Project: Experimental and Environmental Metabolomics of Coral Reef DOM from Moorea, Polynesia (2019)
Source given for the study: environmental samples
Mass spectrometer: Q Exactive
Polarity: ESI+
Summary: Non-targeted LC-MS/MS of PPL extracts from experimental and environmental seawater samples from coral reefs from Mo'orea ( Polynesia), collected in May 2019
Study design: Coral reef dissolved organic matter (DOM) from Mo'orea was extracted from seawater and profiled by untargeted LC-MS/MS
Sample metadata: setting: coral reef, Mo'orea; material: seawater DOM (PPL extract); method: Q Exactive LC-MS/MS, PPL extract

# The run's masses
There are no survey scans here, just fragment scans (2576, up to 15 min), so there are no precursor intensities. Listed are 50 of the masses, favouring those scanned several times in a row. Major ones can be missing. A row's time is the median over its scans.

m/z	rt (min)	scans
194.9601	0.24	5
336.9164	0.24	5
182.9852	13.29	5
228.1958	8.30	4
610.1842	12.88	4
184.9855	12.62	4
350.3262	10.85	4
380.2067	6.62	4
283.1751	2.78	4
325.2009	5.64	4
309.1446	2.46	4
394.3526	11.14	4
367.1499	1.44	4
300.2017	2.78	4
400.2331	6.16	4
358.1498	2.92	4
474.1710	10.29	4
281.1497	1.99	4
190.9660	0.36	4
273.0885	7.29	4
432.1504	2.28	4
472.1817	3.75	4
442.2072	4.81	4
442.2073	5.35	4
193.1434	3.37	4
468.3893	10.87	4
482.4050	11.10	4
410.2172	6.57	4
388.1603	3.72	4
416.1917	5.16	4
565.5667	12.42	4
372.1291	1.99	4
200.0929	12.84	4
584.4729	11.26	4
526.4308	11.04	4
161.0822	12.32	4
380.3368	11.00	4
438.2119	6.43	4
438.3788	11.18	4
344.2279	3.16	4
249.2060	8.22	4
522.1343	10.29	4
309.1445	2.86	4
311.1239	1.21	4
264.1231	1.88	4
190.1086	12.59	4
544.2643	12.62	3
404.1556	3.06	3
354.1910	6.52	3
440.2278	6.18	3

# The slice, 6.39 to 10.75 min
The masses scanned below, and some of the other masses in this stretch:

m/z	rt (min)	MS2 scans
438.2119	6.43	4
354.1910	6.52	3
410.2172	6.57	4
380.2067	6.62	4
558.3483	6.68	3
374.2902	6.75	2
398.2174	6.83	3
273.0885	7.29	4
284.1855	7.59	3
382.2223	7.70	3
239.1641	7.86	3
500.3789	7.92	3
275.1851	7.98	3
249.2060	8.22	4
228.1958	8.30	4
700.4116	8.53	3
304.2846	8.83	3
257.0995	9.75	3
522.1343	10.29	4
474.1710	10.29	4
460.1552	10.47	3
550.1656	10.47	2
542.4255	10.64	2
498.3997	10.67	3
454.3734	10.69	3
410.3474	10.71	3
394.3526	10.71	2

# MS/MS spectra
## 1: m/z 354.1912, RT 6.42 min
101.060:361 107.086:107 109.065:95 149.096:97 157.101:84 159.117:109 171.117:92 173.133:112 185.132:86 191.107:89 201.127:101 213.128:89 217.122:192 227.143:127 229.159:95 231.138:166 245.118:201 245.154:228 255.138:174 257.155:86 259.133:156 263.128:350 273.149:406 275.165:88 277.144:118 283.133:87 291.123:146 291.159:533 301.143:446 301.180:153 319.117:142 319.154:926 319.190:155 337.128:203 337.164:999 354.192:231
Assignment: Likely formula C18H24O6 ([M+NH4]+, ion C18H28NO6+).
Fragment ions:
- 101.060 C5H9O2+
- 107.086 C8H11+
- 109.065 C7H9O+
- 149.096 C10H13O+
- 157.101 C12H13+ (loss of C6H15NO6)
- 159.117 C12H15+ (loss of C6H13NO6)
- 171.117 C13H15+ (loss of C5H13NO6)
- 173.133 C13H17+ (loss of C5H11NO6)
- 185.132 C14H17+ (loss of C4H11NO6)
- 191.107 C12H15O2+ (loss of C6H13NO4)
- 201.127 C14H17O+ (loss of C4H11NO5)
- 213.128 C15H17O+
- 217.122 C14H17O2+ (loss of C4H11NO4)
- 227.143 C16H19O+
- 229.159 C16H21O+ (loss of C2H7NO5)
- 231.138 C15H19O2+ (loss of C3H9NO4)
- 245.118 C15H17O3+
- 245.154 C16H21O2+ (loss of C2H7NO4)
- 255.138 C17H19O2+
- 259.133 C16H19O3+
- 263.128 C15H19O4+ (loss of C3H9NO2)
- 273.149 C17H21O3+
- 275.165 C17H23O3+ (loss of CH5NO3)
- 277.144 C16H21O4+ (loss of C2H7NO2)
- 283.133 C18H19O3+
- 291.123 C16H19O5+
- 291.159 C17H23O4+ (loss of CH5NO2)
- 301.143 C18H21O4+ (loss of 2 H2O + NH3)
- 319.154 C18H23O5+ (loss of H2O + NH3)
- 337.164 C18H25O6+ (loss of NH3)
- 354.192 C18H28NO6+ precursor

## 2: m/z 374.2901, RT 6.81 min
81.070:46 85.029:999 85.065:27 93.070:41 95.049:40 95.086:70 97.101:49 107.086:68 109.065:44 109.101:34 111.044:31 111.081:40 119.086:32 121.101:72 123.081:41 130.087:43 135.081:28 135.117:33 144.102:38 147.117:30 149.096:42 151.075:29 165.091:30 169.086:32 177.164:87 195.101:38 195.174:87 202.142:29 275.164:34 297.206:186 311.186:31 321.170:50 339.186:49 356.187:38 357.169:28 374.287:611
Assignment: Lipid: CAR 13:0;O (C20H39NO5, [M+H]+).
Fragment ions:
- 81.070 C6H9+
- 85.029 C4H5O2+
- 93.070 C7H9+
- 95.086 C7H11+
- 97.101 C7H13+
- 107.086 C8H11+
- 109.065 C7H9O+
- 121.101 C9H13+
- 123.081 C8H11O+
- 130.087 C6H12NO2+
- 149.096 C10H13O+
- 177.164 C13H21+
- 195.174 C13H23O+ (loss of C7H17NO4)
- 297.206 C17H29O4+
- 374.287 C20H40NO5+ precursor

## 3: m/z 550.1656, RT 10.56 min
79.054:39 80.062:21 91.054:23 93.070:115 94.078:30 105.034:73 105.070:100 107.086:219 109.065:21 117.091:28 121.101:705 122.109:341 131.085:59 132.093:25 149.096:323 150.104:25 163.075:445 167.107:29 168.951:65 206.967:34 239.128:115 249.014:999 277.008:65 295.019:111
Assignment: Fragments with one fitting formula: 149.096 C10H13O+, 131.085 C10H11+, 121.101 C9H13+, 107.086 C8H11+, 105.070 C8H9+, 93.070 C7H9+. No confident formula. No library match.

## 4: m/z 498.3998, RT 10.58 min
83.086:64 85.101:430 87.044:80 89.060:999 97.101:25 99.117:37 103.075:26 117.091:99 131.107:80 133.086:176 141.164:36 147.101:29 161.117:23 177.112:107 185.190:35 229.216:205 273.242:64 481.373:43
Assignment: [M+NH4]+ of C25H52O8; a weak lead is CCCCCCCCCCCOCCOCCOCCOCCOCCOCCOCCO or something close to it. Likely class: Organooxygen compounds.
Fragment ions:
- 83.086 C6H11+
- 85.101 C6H13+
- 87.044 C4H7O2+
- 89.060 C4H9O2+
- 117.091 C6H13O2+
- 131.107 C7H15O2+
- 133.086 C6H13O3+
- 177.112 C8H17O4+
- 229.216 C14H29O2+
- 273.242 C16H33O3+
- 481.373 C25H53O8+ (loss of NH3)

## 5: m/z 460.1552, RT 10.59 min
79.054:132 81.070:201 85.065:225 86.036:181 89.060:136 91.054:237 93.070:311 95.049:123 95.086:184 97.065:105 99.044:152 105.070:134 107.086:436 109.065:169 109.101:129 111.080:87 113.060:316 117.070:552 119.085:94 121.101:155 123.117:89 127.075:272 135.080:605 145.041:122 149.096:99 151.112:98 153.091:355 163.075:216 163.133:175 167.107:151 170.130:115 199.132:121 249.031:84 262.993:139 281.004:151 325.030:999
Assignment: Fragments with one fitting formula: 163.133 C8H19O3+, 153.091 C9H13O2+, 151.112 C10H15O+, 149.096 C10H13O+, 135.080 C9H11O+, 127.075 C7H11O2+, 123.117 C9H15+, 121.101 C9H13+, 119.085 C9H11+, 117.070 C9H9+, 113.060 C6H9O2+, 111.080 C7H11O+, 109.101 C8H13+, 109.065 C7H9O+, 107.086 C8H11+, 105.070 C8H9+, 99.044 C5H7O2+, 97.065 C6H9O+, 95.086 C7H11+, 95.049 C6H7O+, 93.070 C7H9+, 91.054 C7H7+, 89.060 C4H9O2+, 85.065 C5H9O+, 81.070 C6H9+, 79.054 C6H7+. Often a marker: 91.054 (benzyl or tropylium); isomers are possible. No confident formula. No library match.

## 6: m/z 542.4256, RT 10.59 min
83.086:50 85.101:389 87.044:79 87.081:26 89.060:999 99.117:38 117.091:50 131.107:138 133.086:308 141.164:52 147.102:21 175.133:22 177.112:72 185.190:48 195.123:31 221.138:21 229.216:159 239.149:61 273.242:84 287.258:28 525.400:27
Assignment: [M+NH4]+ of C27H56O9; a weak lead is CCCCCCCCCCCOCCOCCOCCOCCOCCOCCOCCOCCO or something close to it. Likely class: Organooxygen compounds.
Fragment ions:
- 83.086 C6H11+
- 85.101 C6H13+
- 87.044 C4H7O2+
- 89.060 C4H9O2+
- 117.091 C6H13O2+
- 131.107 C7H15O2+
- 133.086 C6H13O3+
- 141.164 C10H21+
- 177.112 C8H17O4+
- 185.190 C12H25O+
- 229.216 C14H29O2+
- 239.149 C10H23O6+
- 273.242 C16H33O3+

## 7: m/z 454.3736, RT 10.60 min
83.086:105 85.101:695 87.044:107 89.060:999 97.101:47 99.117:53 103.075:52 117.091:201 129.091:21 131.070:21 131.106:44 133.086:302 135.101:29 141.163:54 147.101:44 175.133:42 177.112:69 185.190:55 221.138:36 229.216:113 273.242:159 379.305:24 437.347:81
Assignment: [M+NH4]+ of C23H48O7; a weak lead is CCCCCCCCCCCOCCOCCOCCOCCOCCOCCO or something close to it.
Fragment ions:
- 83.086 C6H11+
- 85.101 C6H13+
- 87.044 C4H7O2+
- 89.060 C4H9O2+
- 97.101 C7H13+
- 99.117 C7H15+
- 103.075 C5H11O2+
- 117.091 C6H13O2+
- 131.106 C7H15O2+
- 133.086 C6H13O3+
- 141.163 C10H21+
- 147.101 C7H15O3+
- 175.133 C9H19O3+
- 177.112 C8H17O4+
- 185.190 C12H25O+
- 229.216 C14H29O2+
- 437.347 C23H49O7+ (loss of NH3)

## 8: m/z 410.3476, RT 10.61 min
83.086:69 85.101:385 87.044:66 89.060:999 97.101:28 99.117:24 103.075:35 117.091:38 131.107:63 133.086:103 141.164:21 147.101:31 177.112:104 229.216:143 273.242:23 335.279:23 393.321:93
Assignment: [M+NH4]+ of C21H44O6; a weak lead is 2-[2-[2-[2-(2-undecoxyethoxy)ethoxy]ethoxy]ethoxy]ethanol, CCCCCCCCCCCOCCOCCOCCOCCOCCO or something close to it. Likely class: Organooxygen compounds.
Fragment ions:
- 83.086 C6H11+
- 85.101 C6H13+
- 87.044 C4H7O2+
- 131.107 C7H15O2+
- 393.321 C21H45O6+ (loss of NH3)

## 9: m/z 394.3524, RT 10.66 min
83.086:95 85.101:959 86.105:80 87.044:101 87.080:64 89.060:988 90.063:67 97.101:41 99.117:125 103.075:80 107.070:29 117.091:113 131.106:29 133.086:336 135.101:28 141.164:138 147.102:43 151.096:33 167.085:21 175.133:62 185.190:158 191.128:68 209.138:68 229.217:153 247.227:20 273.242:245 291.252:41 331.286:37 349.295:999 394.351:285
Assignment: Likely formula C21H44O5 ([M+NH4]+, ion C21H48NO5+). A better scan would help confirm this.
Fragment ions:
- 83.086 C6H11+
- 85.101 C6H13+
- 87.044 C4H7O2+
- 87.080 C5H11O+
- 97.101 C7H13+
- 99.117 C7H15+
- 103.075 C5H11O2+
- 117.091 C6H13O2+
- 141.164 C10H21+
- 147.102 C7H15O3+
- 175.133 C9H19O3+
- 185.190 C12H25O+
- 191.128 C9H19O4+
- 209.138 C9H21O5+ (loss of C12H27N)
- 349.295 C19H41O5+ (loss of C2H7N)
- 394.351 C21H48NO5+ precursor

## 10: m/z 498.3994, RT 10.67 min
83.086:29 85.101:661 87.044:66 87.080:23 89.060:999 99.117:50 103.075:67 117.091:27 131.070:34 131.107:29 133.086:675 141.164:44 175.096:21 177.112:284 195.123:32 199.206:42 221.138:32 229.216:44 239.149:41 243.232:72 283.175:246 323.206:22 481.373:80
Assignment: [M+NH4]+ of C25H52O8; a weak lead is CCCCCCCCCCCOCCOCCOCCOCCOCCOCCOCCO or something close to it. Likely class: Organooxygen compounds.
Fragment ions:
- 85.101 C6H13+
- 87.044 C4H7O2+
- 89.060 C4H9O2+
- 99.117 C7H15+
- 103.075 C5H11O2+
- 133.086 C6H13O3+
- 141.164 C10H21+
- 177.112 C8H17O4+
- 199.206 C13H27O+
- 229.216 C14H29O2+
- 239.149 C10H23O6+
- 243.232 C15H31O2+
- 283.175 C12H27O7+
- 481.373 C25H53O8+ (loss of NH3)

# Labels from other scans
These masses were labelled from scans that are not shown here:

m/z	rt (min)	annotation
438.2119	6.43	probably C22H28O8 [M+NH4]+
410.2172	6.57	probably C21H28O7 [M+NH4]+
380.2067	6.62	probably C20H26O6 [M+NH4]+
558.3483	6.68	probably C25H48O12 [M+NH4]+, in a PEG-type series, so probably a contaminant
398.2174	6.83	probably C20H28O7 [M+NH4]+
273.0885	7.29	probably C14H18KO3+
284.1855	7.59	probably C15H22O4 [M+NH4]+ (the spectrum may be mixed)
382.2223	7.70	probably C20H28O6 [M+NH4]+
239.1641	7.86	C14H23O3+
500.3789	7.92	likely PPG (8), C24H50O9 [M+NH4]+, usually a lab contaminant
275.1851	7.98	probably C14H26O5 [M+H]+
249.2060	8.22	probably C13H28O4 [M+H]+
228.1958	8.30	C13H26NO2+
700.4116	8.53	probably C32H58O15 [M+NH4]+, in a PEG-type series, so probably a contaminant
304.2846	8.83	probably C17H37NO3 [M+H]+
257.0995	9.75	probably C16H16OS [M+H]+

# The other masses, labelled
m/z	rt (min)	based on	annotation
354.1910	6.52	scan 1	probably C18H24O6 [M+NH4]+
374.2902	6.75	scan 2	CAR 13:0;O, C20H39NO5 [M+H]+
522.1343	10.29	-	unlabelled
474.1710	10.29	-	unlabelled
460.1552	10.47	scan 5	unlabelled
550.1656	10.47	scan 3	unlabelled
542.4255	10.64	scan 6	tentatively CCCCCCCCCCCOCCOCCOCCOCCOCCOCCOCCOCCO or an isomer, C27H56O9 [M+NH4]+, usually a lab contaminant
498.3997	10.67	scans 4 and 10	tentatively CCCCCCCCCCCOCCOCCOCCOCCOCCOCCOCCO or an isomer, C25H52O8 [M+NH4]+, usually a lab contaminant
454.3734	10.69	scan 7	tentatively CCCCCCCCCCCOCCOCCOCCOCCOCCOCCO or an isomer, C23H48O7 [M+NH4]+, usually a lab contaminant
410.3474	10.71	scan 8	tentatively 2-[2-[2-[2-(2-undecoxyethoxy)ethoxy]ethoxy]ethoxy]ethanol or an isomer, C21H44O6 [M+NH4]+, usually a lab contaminant
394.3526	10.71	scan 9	probably C21H44O5 [M+NH4]+, in a PEG-type series, so probably a contaminant